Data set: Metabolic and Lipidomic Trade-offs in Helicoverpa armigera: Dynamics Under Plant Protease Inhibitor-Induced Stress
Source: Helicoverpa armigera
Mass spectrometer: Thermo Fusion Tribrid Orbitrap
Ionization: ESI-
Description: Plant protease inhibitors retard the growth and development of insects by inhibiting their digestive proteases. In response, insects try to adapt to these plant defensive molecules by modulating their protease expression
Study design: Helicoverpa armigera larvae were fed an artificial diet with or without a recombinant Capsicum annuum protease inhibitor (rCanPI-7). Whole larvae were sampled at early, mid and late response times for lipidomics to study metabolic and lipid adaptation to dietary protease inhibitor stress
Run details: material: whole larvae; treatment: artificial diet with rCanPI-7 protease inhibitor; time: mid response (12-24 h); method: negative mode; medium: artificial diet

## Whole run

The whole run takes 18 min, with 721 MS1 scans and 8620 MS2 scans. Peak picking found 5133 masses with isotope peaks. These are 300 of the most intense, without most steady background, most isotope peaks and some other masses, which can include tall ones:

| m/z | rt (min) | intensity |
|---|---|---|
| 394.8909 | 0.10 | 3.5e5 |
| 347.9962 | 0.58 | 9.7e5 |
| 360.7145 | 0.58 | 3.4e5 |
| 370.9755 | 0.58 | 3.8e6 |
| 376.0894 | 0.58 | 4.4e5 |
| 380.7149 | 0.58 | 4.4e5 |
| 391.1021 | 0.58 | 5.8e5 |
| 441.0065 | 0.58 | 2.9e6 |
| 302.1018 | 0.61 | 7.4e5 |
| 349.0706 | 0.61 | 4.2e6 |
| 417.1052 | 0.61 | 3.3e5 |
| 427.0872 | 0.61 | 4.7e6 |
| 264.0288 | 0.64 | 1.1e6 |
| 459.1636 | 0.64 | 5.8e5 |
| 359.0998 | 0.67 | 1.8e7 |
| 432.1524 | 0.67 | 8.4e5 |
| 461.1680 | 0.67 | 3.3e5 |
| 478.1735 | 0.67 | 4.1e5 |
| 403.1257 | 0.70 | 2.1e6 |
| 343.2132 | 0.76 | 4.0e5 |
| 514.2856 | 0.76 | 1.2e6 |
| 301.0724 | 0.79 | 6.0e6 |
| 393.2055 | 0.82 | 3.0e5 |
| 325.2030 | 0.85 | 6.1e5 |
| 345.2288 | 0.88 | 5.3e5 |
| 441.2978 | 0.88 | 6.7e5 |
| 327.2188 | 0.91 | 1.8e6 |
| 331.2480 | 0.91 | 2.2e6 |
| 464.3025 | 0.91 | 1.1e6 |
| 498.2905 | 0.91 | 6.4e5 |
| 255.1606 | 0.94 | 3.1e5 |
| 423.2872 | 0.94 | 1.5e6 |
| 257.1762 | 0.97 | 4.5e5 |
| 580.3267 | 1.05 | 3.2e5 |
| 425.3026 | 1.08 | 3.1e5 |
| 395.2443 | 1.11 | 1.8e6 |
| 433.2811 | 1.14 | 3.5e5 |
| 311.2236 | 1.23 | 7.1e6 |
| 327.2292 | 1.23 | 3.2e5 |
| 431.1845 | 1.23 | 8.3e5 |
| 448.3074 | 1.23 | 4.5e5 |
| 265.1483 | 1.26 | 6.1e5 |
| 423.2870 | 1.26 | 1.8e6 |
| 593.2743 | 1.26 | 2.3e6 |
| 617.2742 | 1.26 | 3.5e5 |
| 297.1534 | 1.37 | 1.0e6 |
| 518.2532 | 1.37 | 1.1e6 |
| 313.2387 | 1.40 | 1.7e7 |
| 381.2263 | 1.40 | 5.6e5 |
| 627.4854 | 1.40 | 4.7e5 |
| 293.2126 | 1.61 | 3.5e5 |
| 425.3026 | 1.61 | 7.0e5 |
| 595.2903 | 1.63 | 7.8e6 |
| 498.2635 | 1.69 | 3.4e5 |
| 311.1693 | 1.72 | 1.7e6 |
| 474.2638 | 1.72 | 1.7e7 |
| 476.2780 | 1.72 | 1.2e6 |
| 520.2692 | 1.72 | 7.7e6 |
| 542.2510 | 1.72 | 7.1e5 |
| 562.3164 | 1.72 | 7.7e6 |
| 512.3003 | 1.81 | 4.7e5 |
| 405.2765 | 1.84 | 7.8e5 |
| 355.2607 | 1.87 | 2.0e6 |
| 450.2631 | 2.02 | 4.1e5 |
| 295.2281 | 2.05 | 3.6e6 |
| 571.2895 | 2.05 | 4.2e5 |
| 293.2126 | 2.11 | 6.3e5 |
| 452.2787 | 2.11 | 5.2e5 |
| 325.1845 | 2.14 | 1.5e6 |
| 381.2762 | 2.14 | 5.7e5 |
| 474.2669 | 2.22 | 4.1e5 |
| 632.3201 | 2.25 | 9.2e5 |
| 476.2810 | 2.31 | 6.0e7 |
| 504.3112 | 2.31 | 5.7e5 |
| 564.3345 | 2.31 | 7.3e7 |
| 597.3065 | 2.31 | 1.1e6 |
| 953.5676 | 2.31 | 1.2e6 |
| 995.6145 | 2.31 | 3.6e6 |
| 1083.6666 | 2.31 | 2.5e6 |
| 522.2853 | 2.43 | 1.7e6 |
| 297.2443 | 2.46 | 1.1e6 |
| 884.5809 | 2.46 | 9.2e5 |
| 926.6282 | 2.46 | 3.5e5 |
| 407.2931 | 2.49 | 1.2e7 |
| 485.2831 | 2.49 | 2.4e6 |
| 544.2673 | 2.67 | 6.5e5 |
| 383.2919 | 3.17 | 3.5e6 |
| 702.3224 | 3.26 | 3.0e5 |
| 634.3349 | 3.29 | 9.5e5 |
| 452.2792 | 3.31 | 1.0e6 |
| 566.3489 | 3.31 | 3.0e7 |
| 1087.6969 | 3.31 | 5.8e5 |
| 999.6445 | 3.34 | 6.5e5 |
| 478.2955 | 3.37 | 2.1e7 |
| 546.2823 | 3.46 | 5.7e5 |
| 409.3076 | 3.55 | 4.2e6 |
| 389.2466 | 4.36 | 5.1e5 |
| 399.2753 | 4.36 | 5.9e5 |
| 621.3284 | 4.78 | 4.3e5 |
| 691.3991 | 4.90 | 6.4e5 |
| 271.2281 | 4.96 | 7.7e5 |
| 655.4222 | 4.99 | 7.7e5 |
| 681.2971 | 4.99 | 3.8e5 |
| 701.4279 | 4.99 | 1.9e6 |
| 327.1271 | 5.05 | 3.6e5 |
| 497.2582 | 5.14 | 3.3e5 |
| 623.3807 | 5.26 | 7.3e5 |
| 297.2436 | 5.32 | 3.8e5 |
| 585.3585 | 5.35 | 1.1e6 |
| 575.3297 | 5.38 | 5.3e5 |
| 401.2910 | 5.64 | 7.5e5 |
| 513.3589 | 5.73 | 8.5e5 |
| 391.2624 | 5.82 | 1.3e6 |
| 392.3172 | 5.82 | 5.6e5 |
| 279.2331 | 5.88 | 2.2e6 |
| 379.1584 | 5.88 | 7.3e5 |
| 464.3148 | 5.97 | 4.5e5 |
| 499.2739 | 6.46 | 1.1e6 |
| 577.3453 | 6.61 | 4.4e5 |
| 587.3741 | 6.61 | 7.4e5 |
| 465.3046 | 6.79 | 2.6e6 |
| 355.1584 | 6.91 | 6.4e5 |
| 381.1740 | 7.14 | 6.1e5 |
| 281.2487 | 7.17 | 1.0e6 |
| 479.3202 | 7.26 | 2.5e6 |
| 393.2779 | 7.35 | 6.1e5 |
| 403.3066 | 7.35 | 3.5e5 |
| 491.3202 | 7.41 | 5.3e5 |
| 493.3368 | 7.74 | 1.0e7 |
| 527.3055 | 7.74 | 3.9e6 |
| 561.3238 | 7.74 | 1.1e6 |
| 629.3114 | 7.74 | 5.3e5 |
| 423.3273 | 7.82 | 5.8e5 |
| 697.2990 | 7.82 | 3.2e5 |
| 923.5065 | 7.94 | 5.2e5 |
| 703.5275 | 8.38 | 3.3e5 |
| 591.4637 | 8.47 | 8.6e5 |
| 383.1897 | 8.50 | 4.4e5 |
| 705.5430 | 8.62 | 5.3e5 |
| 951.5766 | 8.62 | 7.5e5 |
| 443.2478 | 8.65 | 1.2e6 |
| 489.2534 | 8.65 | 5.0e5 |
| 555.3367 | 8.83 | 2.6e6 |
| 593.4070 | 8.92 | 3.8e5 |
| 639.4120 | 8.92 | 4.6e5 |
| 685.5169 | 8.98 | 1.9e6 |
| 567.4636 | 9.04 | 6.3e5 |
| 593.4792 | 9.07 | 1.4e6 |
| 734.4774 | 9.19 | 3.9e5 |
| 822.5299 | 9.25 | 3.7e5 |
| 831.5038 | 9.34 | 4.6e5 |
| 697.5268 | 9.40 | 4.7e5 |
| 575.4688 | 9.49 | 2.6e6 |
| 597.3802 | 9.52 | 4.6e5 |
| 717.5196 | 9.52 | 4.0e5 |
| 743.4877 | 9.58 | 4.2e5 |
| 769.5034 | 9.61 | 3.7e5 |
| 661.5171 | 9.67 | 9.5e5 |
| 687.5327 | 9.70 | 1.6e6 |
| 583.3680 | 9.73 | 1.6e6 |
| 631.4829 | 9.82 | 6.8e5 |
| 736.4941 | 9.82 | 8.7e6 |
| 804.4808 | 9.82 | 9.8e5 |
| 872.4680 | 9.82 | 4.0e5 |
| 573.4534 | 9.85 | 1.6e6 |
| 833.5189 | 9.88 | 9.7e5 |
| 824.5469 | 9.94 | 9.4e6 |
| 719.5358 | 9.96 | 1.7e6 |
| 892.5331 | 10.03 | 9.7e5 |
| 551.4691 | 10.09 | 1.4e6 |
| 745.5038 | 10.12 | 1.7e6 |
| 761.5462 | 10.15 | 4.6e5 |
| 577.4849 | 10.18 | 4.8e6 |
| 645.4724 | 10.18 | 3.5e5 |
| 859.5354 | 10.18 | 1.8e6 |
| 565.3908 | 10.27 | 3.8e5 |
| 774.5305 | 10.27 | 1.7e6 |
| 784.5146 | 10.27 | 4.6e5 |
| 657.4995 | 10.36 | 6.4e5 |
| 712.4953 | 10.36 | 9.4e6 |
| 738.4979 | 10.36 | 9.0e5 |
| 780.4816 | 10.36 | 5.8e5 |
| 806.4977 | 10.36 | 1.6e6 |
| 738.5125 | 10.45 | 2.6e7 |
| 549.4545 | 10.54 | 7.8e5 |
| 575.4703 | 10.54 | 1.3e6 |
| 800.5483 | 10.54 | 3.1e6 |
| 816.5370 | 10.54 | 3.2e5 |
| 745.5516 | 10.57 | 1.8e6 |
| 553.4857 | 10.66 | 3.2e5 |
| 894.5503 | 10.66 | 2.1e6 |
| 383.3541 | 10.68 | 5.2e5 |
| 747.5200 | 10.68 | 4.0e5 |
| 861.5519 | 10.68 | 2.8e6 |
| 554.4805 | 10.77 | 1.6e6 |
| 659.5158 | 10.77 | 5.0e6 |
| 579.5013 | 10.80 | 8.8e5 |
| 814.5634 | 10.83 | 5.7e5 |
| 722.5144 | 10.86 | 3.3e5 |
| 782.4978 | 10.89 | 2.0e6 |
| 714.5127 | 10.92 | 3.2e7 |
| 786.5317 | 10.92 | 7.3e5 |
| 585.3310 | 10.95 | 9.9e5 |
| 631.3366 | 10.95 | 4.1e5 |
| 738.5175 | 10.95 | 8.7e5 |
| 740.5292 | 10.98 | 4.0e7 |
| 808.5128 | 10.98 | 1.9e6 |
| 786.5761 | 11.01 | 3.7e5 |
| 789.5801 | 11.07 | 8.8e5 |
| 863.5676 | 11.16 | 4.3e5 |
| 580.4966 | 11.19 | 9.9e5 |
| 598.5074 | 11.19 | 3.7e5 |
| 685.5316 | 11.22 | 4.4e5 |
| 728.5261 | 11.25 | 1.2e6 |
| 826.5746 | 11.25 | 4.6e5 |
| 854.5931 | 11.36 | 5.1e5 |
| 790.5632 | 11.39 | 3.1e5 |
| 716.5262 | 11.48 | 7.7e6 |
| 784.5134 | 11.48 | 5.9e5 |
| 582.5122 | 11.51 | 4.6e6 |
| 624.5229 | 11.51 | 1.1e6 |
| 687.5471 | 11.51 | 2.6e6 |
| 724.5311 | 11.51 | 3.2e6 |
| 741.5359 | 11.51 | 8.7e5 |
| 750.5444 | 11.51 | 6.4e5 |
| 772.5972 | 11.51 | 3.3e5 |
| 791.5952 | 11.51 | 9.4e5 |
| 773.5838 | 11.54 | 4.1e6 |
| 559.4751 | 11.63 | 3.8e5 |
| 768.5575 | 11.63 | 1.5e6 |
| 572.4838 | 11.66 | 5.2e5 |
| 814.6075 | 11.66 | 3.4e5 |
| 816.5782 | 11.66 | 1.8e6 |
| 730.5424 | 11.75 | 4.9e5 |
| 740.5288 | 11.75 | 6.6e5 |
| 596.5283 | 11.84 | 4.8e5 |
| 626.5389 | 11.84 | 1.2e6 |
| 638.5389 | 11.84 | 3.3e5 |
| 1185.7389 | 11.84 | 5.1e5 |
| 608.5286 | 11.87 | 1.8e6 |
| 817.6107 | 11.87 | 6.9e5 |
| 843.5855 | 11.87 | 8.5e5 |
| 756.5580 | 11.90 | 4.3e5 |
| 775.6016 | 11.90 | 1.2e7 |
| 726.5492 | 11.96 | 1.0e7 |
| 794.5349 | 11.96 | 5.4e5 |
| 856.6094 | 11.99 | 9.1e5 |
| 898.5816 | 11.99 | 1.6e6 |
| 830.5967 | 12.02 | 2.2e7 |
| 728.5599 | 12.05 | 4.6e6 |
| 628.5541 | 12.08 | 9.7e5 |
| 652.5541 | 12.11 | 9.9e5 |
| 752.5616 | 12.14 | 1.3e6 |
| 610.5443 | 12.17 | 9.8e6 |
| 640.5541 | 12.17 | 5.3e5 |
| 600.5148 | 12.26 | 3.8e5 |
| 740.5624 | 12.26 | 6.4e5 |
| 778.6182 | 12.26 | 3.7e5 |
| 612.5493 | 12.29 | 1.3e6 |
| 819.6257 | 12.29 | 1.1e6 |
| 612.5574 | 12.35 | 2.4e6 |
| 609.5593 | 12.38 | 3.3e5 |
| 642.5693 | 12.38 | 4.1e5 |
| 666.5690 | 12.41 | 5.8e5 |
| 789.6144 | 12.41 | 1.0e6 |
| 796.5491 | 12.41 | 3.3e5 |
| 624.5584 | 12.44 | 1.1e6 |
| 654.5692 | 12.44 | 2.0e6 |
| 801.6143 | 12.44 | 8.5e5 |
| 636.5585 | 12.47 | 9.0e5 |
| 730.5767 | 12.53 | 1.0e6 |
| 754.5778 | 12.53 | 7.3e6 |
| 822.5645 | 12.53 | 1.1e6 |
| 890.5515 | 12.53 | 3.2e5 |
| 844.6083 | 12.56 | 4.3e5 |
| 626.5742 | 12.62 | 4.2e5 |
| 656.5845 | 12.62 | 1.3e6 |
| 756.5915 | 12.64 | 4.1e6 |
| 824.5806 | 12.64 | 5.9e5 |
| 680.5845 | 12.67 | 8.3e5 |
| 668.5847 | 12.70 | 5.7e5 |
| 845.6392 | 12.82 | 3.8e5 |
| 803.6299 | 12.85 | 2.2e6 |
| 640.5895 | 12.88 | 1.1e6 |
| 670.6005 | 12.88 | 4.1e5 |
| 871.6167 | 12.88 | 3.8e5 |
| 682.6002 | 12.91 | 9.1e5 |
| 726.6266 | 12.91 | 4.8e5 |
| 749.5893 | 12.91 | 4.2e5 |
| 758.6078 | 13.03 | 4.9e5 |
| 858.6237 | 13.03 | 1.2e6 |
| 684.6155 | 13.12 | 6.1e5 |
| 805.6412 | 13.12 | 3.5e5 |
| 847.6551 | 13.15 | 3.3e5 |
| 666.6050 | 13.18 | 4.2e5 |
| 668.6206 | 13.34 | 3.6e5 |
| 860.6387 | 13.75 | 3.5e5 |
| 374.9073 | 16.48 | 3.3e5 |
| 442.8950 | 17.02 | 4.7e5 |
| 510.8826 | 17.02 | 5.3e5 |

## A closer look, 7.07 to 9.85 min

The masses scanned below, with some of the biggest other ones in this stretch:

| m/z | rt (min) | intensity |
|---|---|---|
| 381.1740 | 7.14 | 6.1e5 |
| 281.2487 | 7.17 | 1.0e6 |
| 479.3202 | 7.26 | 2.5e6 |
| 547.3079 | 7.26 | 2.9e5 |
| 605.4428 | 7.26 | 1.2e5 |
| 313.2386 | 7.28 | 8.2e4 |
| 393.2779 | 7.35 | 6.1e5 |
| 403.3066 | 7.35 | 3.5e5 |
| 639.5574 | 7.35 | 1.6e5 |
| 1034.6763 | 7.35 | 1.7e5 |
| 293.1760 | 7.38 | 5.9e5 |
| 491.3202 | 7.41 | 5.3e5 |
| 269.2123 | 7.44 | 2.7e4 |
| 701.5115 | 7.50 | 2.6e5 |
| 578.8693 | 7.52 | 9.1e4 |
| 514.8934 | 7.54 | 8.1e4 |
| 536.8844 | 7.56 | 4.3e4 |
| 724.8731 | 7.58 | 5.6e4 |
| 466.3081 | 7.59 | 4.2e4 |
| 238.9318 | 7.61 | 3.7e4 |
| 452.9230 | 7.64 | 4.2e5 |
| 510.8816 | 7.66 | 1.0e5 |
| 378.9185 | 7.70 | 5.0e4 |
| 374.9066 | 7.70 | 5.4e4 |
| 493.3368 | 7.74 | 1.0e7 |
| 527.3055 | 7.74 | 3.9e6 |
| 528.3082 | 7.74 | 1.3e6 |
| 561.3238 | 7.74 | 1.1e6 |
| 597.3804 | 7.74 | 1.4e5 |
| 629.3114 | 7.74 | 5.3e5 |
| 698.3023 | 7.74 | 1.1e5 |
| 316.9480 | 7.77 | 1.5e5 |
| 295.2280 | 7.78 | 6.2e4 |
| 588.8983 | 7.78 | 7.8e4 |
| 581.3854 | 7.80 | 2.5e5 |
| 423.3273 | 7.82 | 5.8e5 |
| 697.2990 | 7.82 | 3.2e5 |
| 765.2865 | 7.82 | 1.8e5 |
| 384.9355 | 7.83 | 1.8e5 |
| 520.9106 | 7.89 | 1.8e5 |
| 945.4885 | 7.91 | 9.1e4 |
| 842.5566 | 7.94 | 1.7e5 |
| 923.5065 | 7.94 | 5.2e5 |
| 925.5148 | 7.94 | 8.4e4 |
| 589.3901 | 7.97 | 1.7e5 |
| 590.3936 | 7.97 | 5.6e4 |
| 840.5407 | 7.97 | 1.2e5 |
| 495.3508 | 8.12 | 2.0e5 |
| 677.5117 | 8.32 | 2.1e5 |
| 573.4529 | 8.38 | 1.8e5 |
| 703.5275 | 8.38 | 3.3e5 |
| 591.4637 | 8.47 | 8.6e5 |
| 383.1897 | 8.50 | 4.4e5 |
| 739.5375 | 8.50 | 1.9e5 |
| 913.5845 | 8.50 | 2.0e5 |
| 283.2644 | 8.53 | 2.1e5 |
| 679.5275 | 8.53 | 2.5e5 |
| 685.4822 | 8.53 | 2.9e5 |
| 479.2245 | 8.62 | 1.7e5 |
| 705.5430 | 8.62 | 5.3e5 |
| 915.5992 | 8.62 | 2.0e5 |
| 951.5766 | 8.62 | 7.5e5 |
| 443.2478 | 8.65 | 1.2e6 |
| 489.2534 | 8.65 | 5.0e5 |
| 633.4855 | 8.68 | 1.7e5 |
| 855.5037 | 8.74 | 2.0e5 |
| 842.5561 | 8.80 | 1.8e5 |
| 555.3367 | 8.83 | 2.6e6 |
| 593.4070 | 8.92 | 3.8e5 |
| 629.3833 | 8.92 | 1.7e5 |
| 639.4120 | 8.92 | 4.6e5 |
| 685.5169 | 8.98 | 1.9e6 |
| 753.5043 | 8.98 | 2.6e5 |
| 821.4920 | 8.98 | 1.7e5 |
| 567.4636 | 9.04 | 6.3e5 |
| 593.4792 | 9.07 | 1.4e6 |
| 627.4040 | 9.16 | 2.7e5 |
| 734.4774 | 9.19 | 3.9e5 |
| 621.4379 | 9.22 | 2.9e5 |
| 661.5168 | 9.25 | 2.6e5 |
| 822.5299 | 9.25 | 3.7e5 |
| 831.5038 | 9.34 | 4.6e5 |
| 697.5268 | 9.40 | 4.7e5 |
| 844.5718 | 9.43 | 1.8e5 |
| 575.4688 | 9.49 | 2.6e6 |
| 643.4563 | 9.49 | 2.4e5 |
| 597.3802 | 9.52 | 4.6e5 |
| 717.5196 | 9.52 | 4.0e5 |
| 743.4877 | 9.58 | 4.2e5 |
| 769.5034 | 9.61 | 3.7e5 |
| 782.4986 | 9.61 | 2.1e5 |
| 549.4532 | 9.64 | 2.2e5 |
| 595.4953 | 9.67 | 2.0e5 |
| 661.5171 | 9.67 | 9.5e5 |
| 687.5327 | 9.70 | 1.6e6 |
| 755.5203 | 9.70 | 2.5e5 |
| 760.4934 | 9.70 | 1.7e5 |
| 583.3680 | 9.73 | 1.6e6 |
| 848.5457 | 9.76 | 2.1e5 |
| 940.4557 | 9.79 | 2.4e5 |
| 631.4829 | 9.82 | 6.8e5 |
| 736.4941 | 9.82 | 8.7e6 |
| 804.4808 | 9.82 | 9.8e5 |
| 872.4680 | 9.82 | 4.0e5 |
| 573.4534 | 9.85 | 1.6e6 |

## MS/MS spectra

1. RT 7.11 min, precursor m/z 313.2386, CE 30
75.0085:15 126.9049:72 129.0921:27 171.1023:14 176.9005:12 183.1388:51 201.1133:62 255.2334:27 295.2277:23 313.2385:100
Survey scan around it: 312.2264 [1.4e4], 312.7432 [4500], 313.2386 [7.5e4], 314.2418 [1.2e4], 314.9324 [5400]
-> Composition C18H33O4-; not identified further. Confidence 1.00. Class: Fatty Acyls.
Peak formulas, by exact mass:
  313.2385 precursor
  295.2277 C18H31O3- (loss of H2O)
  255.2334 C16H31O2- (loss of C2H2O2)
  201.1133 C10H17O4-
  183.1388 C11H19O2-
  171.1023 C9H15O3-
  129.0921 C7H13O2-
  75.0085 C2H3O3-

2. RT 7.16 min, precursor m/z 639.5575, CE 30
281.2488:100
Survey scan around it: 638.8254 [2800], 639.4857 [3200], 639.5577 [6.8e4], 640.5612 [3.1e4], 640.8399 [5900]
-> Ion formula probably C39H75O6-.
Peak formulas, by exact mass:
  281.2488 C18H33O2-

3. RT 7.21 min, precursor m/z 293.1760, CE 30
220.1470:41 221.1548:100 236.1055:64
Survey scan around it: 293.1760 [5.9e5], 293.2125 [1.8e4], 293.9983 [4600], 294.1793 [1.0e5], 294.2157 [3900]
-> Formula only (level 4): ion C17H25O4-; adduct uncertain.
Peak formulas, by exact mass:
  236.1055 C13H16O4-•
  221.1548 C14H21O2- (loss of C3H4O2)
  220.1470 C14H20O2-•

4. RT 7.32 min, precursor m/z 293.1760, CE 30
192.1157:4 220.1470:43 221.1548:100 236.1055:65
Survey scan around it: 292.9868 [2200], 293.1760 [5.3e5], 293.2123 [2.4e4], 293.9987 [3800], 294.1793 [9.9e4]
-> The ion is best explained as C17H25O4-.
Peak formulas, by exact mass:
  236.1055 C13H16O4-•
  221.1548 C14H21O2- (loss of C3H4O2)
  220.1470 C14H20O2-•

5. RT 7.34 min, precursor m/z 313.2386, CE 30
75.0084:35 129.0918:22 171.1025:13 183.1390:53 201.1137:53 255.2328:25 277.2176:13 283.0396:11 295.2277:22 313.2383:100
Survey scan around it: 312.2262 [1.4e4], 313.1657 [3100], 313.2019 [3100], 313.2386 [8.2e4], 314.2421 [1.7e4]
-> Composition C18H33O4-; not identified further. Confidence 1.00.
Peak formulas, by exact mass:
  313.2383 precursor
  295.2277 C18H31O3- (loss of H2O)
  277.2176 C18H29O2- (loss of 2 H2O)
  255.2328 C16H31O2- (loss of C2H2O2)
  201.1137 C10H17O4-
  183.1390 C11H19O2-
  171.1025 C9H15O3-
  129.0918 C7H13O2-
  75.0084 C2H3O3-

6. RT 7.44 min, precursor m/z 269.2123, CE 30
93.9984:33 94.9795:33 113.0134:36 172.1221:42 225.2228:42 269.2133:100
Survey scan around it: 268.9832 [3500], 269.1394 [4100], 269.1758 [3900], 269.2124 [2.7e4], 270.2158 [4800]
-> Ion formula probably C16H29O3-.

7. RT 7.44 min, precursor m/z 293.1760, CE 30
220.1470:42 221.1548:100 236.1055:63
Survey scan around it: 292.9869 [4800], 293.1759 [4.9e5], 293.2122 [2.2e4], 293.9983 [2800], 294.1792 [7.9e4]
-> The ion is best explained as C17H25O4-.
Peak formulas, by exact mass:
  236.1055 C13H16O4-•
  221.1548 C14H21O2- (loss of C3H4O2)
  220.1470 C14H20O2-•

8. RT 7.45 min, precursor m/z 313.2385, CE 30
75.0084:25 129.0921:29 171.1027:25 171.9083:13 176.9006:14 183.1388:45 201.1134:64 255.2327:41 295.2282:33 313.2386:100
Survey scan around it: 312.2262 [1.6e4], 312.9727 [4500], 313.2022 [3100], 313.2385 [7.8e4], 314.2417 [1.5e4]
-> Composition C18H33O4-; not identified further. Confidence 1.00.
Peak formulas, by exact mass:
  313.2386 precursor
  295.2282 C18H31O3- (loss of H2O)
  255.2327 C16H31O2- (loss of C2H2O2)
  201.1134 C10H17O4-
  183.1388 C11H19O2-
  171.1027 C9H15O3-
  129.0921 C7H13O2-
  75.0084 C2H3O3-

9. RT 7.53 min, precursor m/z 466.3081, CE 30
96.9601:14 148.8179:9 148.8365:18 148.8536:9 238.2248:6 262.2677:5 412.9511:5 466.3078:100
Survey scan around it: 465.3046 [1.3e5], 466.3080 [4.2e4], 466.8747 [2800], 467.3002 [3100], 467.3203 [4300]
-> Composition C27H45O4S-; not identified further. What was isolated is the M+1 isotope of that ion.

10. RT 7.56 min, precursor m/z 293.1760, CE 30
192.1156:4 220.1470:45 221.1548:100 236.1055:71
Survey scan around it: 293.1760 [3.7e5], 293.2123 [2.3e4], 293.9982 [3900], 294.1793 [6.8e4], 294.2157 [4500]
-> Formula only (level 4): ion C17H25O4-; adduct uncertain.
Peak formulas, by exact mass:
  236.1055 C13H16O4-•
  221.1548 C14H21O2- (loss of C3H4O2)
  220.1470 C14H20O2-•

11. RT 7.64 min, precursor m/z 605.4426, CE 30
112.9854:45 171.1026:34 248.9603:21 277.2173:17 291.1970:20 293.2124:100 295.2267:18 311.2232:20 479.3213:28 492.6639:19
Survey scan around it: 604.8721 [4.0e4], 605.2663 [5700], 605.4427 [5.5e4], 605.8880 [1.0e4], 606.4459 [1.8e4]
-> Ion formula probably C36H61O7-. Much of the strong signal is not assigned to this ion. The spectrum may be mixed.

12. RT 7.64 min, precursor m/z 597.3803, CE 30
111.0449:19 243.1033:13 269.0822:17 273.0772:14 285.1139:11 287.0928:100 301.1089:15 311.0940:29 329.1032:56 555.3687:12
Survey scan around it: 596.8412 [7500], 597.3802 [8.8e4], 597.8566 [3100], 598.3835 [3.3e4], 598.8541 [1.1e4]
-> Ion formula probably C36H53O7-. Confidence 0.51.
Peak formulas, by exact mass:
  555.3687 C34H51O6- (loss of C2H2O)
  329.1032 C18H17O6-
  311.0940 C18H15O5-
  301.1089 C17H17O5-
  287.0928 C16H15O5-
  285.1139 C17H17O4-
  273.0772 C15H13O5-
  269.0822 C16H13O4-
  243.1033 C15H15O3-
  111.0449 C6H7O2-

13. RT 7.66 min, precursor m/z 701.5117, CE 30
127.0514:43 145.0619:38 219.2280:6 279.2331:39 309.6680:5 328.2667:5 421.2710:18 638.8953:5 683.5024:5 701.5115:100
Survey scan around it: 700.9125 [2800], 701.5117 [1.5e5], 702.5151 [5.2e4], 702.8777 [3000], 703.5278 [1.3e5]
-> Ion formula probably C41H69N2O7-. Confidence 0.66.
Peak formulas, by exact mass:
  701.5115 precursor
  683.5024 C41H67N2O6- (loss of H2O)
  421.2710 C23H37N2O5-
  279.2331 C18H31O2-
  145.0619 C5H9N2O3-
  127.0514 C5H7N2O2-

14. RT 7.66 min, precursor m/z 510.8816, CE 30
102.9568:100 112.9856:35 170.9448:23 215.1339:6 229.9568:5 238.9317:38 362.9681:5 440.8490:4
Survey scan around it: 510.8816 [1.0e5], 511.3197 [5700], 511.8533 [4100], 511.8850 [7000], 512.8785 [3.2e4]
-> Likely inorganic or metal-containing ion. Confidence 0.80.

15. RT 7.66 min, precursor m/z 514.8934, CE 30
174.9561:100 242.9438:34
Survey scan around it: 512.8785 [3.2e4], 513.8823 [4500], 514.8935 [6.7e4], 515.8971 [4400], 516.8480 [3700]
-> Likely inorganic or metal-containing ion. This scan alone may not settle the call. Confidence 0.78.

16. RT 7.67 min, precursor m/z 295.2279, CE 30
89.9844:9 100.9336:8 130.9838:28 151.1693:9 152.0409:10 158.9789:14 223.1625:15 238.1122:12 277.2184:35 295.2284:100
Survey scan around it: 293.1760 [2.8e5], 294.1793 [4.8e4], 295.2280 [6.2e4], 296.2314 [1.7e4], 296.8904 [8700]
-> Composition C18H31O3-; not identified further.

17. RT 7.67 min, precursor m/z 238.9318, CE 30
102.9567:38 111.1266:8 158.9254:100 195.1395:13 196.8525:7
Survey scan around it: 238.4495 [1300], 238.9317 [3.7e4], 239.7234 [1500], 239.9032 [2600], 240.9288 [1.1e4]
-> Likely inorganic or metal-containing ion. This scan alone may not settle the call. Confidence 0.78.

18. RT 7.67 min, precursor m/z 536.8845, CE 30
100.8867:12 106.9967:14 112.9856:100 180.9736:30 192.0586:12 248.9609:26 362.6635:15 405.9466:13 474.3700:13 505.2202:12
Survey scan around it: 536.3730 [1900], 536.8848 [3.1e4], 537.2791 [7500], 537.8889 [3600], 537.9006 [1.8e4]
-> Likely inorganic or metal-containing ion. Confidence 0.80.

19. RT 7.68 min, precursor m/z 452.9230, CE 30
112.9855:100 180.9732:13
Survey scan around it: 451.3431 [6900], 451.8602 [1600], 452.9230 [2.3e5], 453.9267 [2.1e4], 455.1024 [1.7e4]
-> Probably not a sample metabolite as such: salt cluster ion, C7H7O14Na6-. Confidence 0.96.

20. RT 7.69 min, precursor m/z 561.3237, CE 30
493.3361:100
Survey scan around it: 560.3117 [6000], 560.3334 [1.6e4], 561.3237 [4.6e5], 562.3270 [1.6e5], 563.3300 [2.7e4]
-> [M-H+HCOONa]- of C29H50O4S; a weak lead is beta-Sitosteryl sulfate, CCC(CCC(C)C1CCC2C3CC=C4CC(OS(=O)(=O)O)CCC4(C)C3CCC12C)C(C)C or something close to it. Another ion of the same compound would help confirm this. Confidence 0.62.
Peak formulas, by exact mass:
  493.3361 C29H49O4S- (loss of CHNaO2)

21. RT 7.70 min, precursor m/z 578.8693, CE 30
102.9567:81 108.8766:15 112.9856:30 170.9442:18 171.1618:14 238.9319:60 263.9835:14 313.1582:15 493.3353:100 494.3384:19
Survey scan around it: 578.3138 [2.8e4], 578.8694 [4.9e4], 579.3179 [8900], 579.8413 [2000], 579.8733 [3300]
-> Likely inorganic or metal-containing ion. Confidence 0.80.

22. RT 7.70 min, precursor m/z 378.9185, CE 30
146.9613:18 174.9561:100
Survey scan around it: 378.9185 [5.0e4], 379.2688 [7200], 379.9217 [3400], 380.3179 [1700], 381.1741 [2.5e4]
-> Likely inorganic or metal-containing ion. Confidence 0.65.

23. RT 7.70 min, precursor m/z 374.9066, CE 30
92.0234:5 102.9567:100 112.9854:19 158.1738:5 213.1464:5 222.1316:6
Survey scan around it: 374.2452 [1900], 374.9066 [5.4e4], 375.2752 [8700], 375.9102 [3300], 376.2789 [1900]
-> Likely inorganic or metal-containing ion. Confidence 0.65.

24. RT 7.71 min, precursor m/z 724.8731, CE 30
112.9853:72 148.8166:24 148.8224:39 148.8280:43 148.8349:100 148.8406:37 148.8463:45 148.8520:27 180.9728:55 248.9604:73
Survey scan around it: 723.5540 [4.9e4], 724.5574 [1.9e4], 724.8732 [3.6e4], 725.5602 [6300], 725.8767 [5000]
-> Probably not a sample metabolite as such: salt cluster ion, C11H7O18F6Na8-. Confidence 0.84.

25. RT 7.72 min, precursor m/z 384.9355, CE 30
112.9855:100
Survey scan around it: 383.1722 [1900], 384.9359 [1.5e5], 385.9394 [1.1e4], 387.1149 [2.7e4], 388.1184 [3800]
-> Probably not a sample metabolite as such: salt cluster ion, C6H6O12Na5-. Confidence 0.84.

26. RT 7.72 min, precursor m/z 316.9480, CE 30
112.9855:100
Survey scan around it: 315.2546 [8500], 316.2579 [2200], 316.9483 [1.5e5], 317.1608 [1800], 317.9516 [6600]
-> Likely inorganic or metal-containing ion. Confidence 0.65.

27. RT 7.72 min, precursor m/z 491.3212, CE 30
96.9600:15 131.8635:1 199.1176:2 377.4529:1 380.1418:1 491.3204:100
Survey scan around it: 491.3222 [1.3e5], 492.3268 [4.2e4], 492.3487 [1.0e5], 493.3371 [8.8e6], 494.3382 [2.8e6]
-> [M-H]- of C29H48O4S; probably CCC(C=CC(C)C1CCC2C3CC=C4CC(OS(=O)(=O)O)CCC4(C)C3CCC12C)C(C)C or a near isomer. Confidence 0.81.
Ranked candidates for C29H48O4S [M-H]-:
  30% CCC(C=CC(C)C1CCC2C3CC=C4CC(OS(=O)(=O)O)CCC4(C)C3CCC12C)C(C)C
  12% Hymenosulfate, CC(=CC(C)C1CCC2C3CC=C4CC(OS(=O)(=O)O)CCC4(C)C3CCC12C)C(C)C(C)C
  11% C=C(C)C(C)C(C)CC(C)C1CCC2C3CC=C4CC(OS(=O)(=O)O)CCC4(C)C3CCC12C
  6% CC(C)C(CCC(C)C1CCC2C3CC=C4C5CC5(C)CCC4(C)C3CCC12C)OS(=O)(=O)O
  41% something else
Peak formulas, by exact mass:
  491.3204 precursor
  96.9600 HO4S-

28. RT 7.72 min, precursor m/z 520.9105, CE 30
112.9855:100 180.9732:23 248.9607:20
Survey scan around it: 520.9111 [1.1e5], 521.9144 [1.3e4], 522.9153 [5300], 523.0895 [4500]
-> Likely inorganic or metal-containing ion. Confidence 0.80.

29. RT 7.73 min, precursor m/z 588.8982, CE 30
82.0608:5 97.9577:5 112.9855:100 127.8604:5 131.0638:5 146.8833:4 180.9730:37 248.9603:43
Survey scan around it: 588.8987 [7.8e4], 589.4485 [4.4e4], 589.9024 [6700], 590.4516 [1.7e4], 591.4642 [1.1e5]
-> Likely inorganic or metal-containing ion. Confidence 0.80.

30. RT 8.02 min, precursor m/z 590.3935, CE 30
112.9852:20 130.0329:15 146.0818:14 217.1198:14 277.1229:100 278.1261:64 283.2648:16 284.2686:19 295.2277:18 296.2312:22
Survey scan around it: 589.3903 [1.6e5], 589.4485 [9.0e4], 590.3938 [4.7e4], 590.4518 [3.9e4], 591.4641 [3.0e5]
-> No confident formula. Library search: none. The spectrum may be mixed.

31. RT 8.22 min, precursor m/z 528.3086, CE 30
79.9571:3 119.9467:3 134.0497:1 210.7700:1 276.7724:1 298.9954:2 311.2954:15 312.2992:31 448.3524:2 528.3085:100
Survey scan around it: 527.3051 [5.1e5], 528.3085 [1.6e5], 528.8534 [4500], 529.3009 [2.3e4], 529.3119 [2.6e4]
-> Ion formula probably C28H47O7S-. What was isolated is the M+1 isotope of that ion.

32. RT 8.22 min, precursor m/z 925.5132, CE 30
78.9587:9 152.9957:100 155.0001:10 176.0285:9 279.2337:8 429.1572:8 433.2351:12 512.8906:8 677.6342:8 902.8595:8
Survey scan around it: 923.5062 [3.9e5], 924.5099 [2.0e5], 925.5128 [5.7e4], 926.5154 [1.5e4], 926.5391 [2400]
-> DLCL 36:4, CCCCCC=CC=CCCCCCCCCC(=O)OCC(O)COP(=O)(O)OCC(O)COP(=O)(O)OCC(O)COC(=O)CCCCCCCCC=CC=CCCCCC or a close isomer (C45H82O15P2, [M-H]-). What was isolated is the M+2 isotope of that ion. Confidence 0.92.

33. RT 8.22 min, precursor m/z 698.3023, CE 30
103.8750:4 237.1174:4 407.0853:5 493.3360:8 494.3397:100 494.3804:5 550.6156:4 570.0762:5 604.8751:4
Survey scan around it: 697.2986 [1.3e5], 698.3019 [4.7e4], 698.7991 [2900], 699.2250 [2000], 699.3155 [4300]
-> Tentative formulas, best first: C37H50NO8P2- 0.13. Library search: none.

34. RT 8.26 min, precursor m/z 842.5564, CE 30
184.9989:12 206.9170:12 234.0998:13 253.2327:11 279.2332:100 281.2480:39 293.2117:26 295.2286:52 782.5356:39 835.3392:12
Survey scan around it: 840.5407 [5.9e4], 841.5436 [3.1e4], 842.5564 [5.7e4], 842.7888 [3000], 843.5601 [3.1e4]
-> A weak lead: PC 36:4;O, C44H80NO9P, [M+HCOO]-. Confidence 0.51.
Peak formulas, by exact mass:
  782.5356 C43H77NO9P- (loss of C2H4O2)
  295.2286 C18H31O3-
  293.2117 C18H29O3-
  281.2480 C18H33O2-
  279.2332 C18H31O2-

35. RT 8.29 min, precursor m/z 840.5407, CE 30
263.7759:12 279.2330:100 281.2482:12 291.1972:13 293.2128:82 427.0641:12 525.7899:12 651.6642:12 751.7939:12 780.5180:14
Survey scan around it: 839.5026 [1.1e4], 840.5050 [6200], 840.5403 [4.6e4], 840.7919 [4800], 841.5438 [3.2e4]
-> Likely the lipid PC 36:5;O (C44H78NO9P, [M+HCOO]-). Confidence 0.79.
Peak formulas, by exact mass:
  780.5180 C43H75NO9P- (loss of C2H4O2)
  293.2128 C18H29O3-
  291.1972 C18H27O3-
  281.2482 C18H33O2-
  279.2330 C18H31O2-

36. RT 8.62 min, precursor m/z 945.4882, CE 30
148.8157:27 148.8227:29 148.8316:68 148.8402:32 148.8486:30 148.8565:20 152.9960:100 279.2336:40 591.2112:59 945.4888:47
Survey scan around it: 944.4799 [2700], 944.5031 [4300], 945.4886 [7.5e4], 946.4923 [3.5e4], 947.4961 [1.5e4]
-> Composition C45H80NaO15P2-; not identified further. Another ion of the same compound would help confirm this. Much of the strong signal is not assigned to this ion.

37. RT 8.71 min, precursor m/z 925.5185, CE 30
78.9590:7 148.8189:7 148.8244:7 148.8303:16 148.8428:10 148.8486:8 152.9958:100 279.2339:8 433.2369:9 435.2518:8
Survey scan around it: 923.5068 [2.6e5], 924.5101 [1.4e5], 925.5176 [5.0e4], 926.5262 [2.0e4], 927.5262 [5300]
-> Composition C45H81O15P2-; not identified further. What was isolated is the M+2 isotope of that ion. Confidence 0.95.

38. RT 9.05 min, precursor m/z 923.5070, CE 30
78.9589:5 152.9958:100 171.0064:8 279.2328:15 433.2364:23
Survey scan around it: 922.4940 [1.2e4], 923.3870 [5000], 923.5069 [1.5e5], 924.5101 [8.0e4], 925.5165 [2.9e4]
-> Level 3: C45H82O15P2 | [M-H]- | *OCC(O)COP(=O)(O)OCC(O)COP(=O)(O)OCC(O)CO* with * = 2 chains, 36:4 in total or isomer. Sum composition; the individual chains are not resolved.
Peak formulas, by exact mass:
  433.2364 C21H38O7P-
  279.2328 C18H31O2-
  171.0064 C3H8O6P-
  152.9958 C3H6O5P-
  78.9589 O3P-

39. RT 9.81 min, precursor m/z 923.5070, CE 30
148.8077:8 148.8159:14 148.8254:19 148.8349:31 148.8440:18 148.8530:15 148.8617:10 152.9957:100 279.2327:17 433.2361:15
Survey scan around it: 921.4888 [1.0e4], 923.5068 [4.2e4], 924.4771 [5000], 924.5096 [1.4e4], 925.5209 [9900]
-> Likely formula C45H82O15P2 ([M-H]-, ion C45H81O15P2-). Confidence 0.77. Class: Glycerophospholipids.
Peak formulas, by exact mass:
  433.2361 C21H38O7P-
  279.2327 C18H31O2-
  152.9957 C3H6O5P-

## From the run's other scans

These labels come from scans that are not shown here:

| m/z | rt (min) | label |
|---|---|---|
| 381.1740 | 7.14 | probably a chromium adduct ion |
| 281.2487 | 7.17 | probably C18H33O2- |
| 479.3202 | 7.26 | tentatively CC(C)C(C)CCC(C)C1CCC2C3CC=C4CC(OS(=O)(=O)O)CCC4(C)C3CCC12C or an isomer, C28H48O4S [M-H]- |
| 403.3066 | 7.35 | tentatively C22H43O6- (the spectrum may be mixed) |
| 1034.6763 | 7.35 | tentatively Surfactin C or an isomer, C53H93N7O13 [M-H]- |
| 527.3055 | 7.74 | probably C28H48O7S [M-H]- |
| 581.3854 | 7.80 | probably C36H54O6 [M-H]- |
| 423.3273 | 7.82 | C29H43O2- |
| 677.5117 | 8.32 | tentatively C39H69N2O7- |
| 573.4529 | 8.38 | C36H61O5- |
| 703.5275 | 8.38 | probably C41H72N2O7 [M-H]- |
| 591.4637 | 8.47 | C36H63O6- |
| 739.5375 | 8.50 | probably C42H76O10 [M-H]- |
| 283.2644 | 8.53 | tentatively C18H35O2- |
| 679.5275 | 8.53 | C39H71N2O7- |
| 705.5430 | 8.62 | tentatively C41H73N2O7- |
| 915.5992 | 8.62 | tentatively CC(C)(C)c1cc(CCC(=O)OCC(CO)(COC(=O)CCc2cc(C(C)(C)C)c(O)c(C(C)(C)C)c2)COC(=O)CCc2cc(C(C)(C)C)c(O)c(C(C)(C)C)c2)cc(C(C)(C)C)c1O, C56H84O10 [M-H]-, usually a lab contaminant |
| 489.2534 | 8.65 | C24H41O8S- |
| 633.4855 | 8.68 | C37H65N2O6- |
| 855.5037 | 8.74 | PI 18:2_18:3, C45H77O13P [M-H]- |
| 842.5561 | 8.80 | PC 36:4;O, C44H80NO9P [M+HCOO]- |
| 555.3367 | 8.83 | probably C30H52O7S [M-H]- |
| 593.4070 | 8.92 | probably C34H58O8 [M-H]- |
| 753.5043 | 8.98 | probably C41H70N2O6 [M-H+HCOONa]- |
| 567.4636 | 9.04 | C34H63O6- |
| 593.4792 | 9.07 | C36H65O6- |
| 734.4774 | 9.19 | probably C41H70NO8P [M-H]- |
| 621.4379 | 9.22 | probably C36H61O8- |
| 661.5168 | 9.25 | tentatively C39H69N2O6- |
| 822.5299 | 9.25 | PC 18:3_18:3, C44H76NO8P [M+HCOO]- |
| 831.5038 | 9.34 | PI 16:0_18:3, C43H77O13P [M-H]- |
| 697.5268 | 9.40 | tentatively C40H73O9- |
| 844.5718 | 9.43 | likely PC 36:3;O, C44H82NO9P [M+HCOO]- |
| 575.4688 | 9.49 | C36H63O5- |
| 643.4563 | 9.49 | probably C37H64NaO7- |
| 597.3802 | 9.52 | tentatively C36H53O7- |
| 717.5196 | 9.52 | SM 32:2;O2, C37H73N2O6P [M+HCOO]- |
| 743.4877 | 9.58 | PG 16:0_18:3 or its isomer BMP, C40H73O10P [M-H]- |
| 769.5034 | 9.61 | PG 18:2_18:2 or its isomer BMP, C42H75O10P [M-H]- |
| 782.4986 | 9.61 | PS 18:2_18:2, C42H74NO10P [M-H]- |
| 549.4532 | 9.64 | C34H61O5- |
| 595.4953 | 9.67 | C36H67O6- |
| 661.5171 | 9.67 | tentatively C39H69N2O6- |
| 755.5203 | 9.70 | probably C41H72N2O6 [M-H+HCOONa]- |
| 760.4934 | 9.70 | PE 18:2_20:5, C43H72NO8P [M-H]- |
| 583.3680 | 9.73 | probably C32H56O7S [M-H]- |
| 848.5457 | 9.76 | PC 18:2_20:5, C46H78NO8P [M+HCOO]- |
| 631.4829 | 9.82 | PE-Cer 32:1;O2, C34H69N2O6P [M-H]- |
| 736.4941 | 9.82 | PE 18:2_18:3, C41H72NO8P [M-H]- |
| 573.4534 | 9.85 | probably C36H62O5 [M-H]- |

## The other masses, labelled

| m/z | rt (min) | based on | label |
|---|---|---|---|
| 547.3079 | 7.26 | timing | probably [M-H+HCOONa]- of the molecule that gives 479.3202 (C28H48O4S) |
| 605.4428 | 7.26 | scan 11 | tentatively C36H61O7- (the spectrum may be mixed) |
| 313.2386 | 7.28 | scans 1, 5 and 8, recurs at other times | C18H33O4- (perhaps background, or a peak's tail) |
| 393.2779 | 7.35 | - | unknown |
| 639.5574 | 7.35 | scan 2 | tentatively C39H75O6- |
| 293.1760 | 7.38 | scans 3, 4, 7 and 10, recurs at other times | C17H25O4- (perhaps background, or a peak's tail) |
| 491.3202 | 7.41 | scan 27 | likely CCC(C=CC(C)C1CCC2C3CC=C4CC(OS(=O)(=O)O)CCC4(C)C3CCC12C)C(C)C or an isomer, C29H48O4S [M-H]- |
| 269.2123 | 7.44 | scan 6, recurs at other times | tentatively C16H29O3- (perhaps background, or a peak's tail) |
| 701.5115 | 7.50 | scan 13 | tentatively C41H69N2O7- |
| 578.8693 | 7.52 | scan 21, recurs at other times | probably an inorganic or metal-containing ion (perhaps background, or a peak's tail) |
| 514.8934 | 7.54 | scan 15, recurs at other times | probably an inorganic or metal-containing ion (perhaps background, or a peak's tail) |
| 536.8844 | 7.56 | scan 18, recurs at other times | probably an inorganic or metal-containing ion (perhaps background, or a peak's tail) |
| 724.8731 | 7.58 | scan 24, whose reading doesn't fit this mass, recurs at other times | unknown (perhaps background, or a peak's tail) |
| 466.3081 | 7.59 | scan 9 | perhaps an isotope peak of C27H45O4S- |
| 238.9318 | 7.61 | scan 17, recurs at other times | probably an inorganic or metal-containing ion (perhaps background, or a peak's tail) |
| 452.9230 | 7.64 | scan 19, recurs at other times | probably a salt cluster ion (perhaps background, or a peak's tail) |
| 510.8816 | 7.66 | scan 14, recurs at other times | probably an inorganic or metal-containing ion (perhaps background, or a peak's tail) |
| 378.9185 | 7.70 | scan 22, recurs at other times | probably an inorganic or metal-containing ion (perhaps background, or a peak's tail) |
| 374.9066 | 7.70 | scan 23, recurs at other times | probably an inorganic or metal-containing ion (perhaps background, or a peak's tail) |
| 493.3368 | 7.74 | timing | probably [M-H]- of the molecule that gives 561.3238 (tentatively beta-Sitosteryl sulfate or an isomer) |
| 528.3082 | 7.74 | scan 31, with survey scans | probably an isotope peak of 527.3055 |
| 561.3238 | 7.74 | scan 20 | tentatively beta-Sitosteryl sulfate or an isomer, C29H50O4S [M-H+HCOONa]- |
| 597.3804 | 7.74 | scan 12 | tentatively C36H53O7- |
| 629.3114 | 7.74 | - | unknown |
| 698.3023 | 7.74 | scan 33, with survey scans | probably an isotope peak of 697.2990 |
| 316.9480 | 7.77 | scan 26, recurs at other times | probably an inorganic or metal-containing ion (perhaps background, or a peak's tail) |
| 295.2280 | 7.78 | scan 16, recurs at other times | probably C18H31O3- (perhaps background, or a peak's tail) |
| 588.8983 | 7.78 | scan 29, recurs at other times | probably an inorganic or metal-containing ion (perhaps background, or a peak's tail) |
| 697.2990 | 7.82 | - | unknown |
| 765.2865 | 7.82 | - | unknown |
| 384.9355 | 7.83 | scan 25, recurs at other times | probably a salt cluster ion (perhaps background, or a peak's tail) |
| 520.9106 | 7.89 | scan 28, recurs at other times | probably an inorganic or metal-containing ion (perhaps background, or a peak's tail) |
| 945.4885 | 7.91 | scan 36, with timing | probably [M+Na-2H]- of the molecule that gives 923.5065 (C45H82O15P2) |
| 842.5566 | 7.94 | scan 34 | tentatively PC 36:4;O, C44H80NO9P [M+HCOO]- |
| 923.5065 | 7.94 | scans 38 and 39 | probably C45H82O15P2 [M-H]- |
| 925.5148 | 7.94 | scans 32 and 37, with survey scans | probably an isotope peak of 923.5065 |
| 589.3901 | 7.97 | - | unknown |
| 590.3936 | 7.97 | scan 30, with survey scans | probably an isotope peak of 589.3901 |
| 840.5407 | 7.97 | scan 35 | likely PC 36:5;O, C44H78NO9P [M+HCOO]- |
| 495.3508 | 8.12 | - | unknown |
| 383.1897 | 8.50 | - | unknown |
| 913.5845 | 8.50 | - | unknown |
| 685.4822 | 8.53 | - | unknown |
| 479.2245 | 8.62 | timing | probably [M+Cl]- of the molecule that gives 489.2534 (C23H40O6S) |
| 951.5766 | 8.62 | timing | probably [M+Cl]- of the molecule that gives 915.5992 (C56H84O10), usually a lab contaminant |
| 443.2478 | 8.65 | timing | probably [M-H]- of the molecule that gives 489.2534 (C23H40O6S) |
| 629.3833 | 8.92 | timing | probably [M+Cl]- of the molecule that gives 593.4070 (C34H58O8) |
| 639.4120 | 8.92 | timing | probably [M+HCOO]- of the molecule that gives 593.4070 (C34H58O8) |
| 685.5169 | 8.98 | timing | probably [M-H]- of the molecule that gives 753.5043 (C41H70N2O6) |
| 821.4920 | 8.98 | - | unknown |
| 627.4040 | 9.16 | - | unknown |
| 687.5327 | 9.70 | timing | probably [M-H]- of the molecule that gives 755.5203 (C41H72N2O6) |
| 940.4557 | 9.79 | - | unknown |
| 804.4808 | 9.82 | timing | probably [M-H+HCOONa]- of the molecule that gives 736.4941 (PE 18:2_18:3) |
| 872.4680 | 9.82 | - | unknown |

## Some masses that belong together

- At 7.26 min, 2 masses probably come from one molecule, tentatively CC(C)C(C)CCC(C)C1CCC2C3CC=C4CC(OS(=O)(=O)O)CCC4(C)C3CCC12C or an isomer (C28H48O4S): 479.3202 [M-H]- and 547.3079 [M-H+HCOONa]-.
- At 7.74 min, 2 masses probably come from one molecule, tentatively beta-Sitosteryl sulfate or an isomer (C29H50O4S): 561.3238 [M-H+HCOONa]- and 493.3368 [M-H]-.
- At 7.94 min, 2 masses probably come from one molecule, C45H82O15P2: 923.5065 [M-H]- and 945.4885 [M+Na-2H]-.
- At 8.62 min, 2 masses probably come from one molecule, tentatively CC(C)(C)c1cc(CCC(=O)OCC(CO)(COC(=O)CCc2cc(C(C)(C)C)c(O)c(C(C)(C)C)c2)COC(=O)CCc2cc(C(C)(C)C)c(O)c(C(C)(C)C)c2)cc(C(C)(C)C)c1O (C56H84O10), usually a lab contaminant: 915.5992 [M-H]- and 951.5766 [M+Cl]-.
- At 8.65 min, 3 masses probably come from one molecule, C23H40O6S: 489.2534 [M+HCOO]-, 443.2478 [M-H]- and 479.2245 [M+Cl]-.
- At 8.92 min, 3 masses probably come from one molecule, C34H58O8: 593.4070 [M-H]-, 639.4120 [M+HCOO]- and 629.3833 [M+Cl]-.
- At 8.98 min, 2 masses probably come from one molecule, C41H70N2O6: 753.5043 [M-H+HCOONa]- and 685.5169 [M-H]-.
- At 9.70 min, 2 masses probably come from one molecule, C41H72N2O6: 755.5203 [M-H+HCOONa]- and 687.5327 [M-H]-.
- At 9.82 min, 2 masses probably come from one molecule, PE 18:2_18:3 (C41H72NO8P): 736.4941 [M-H]- and 804.4808 [M-H+HCOONa]-.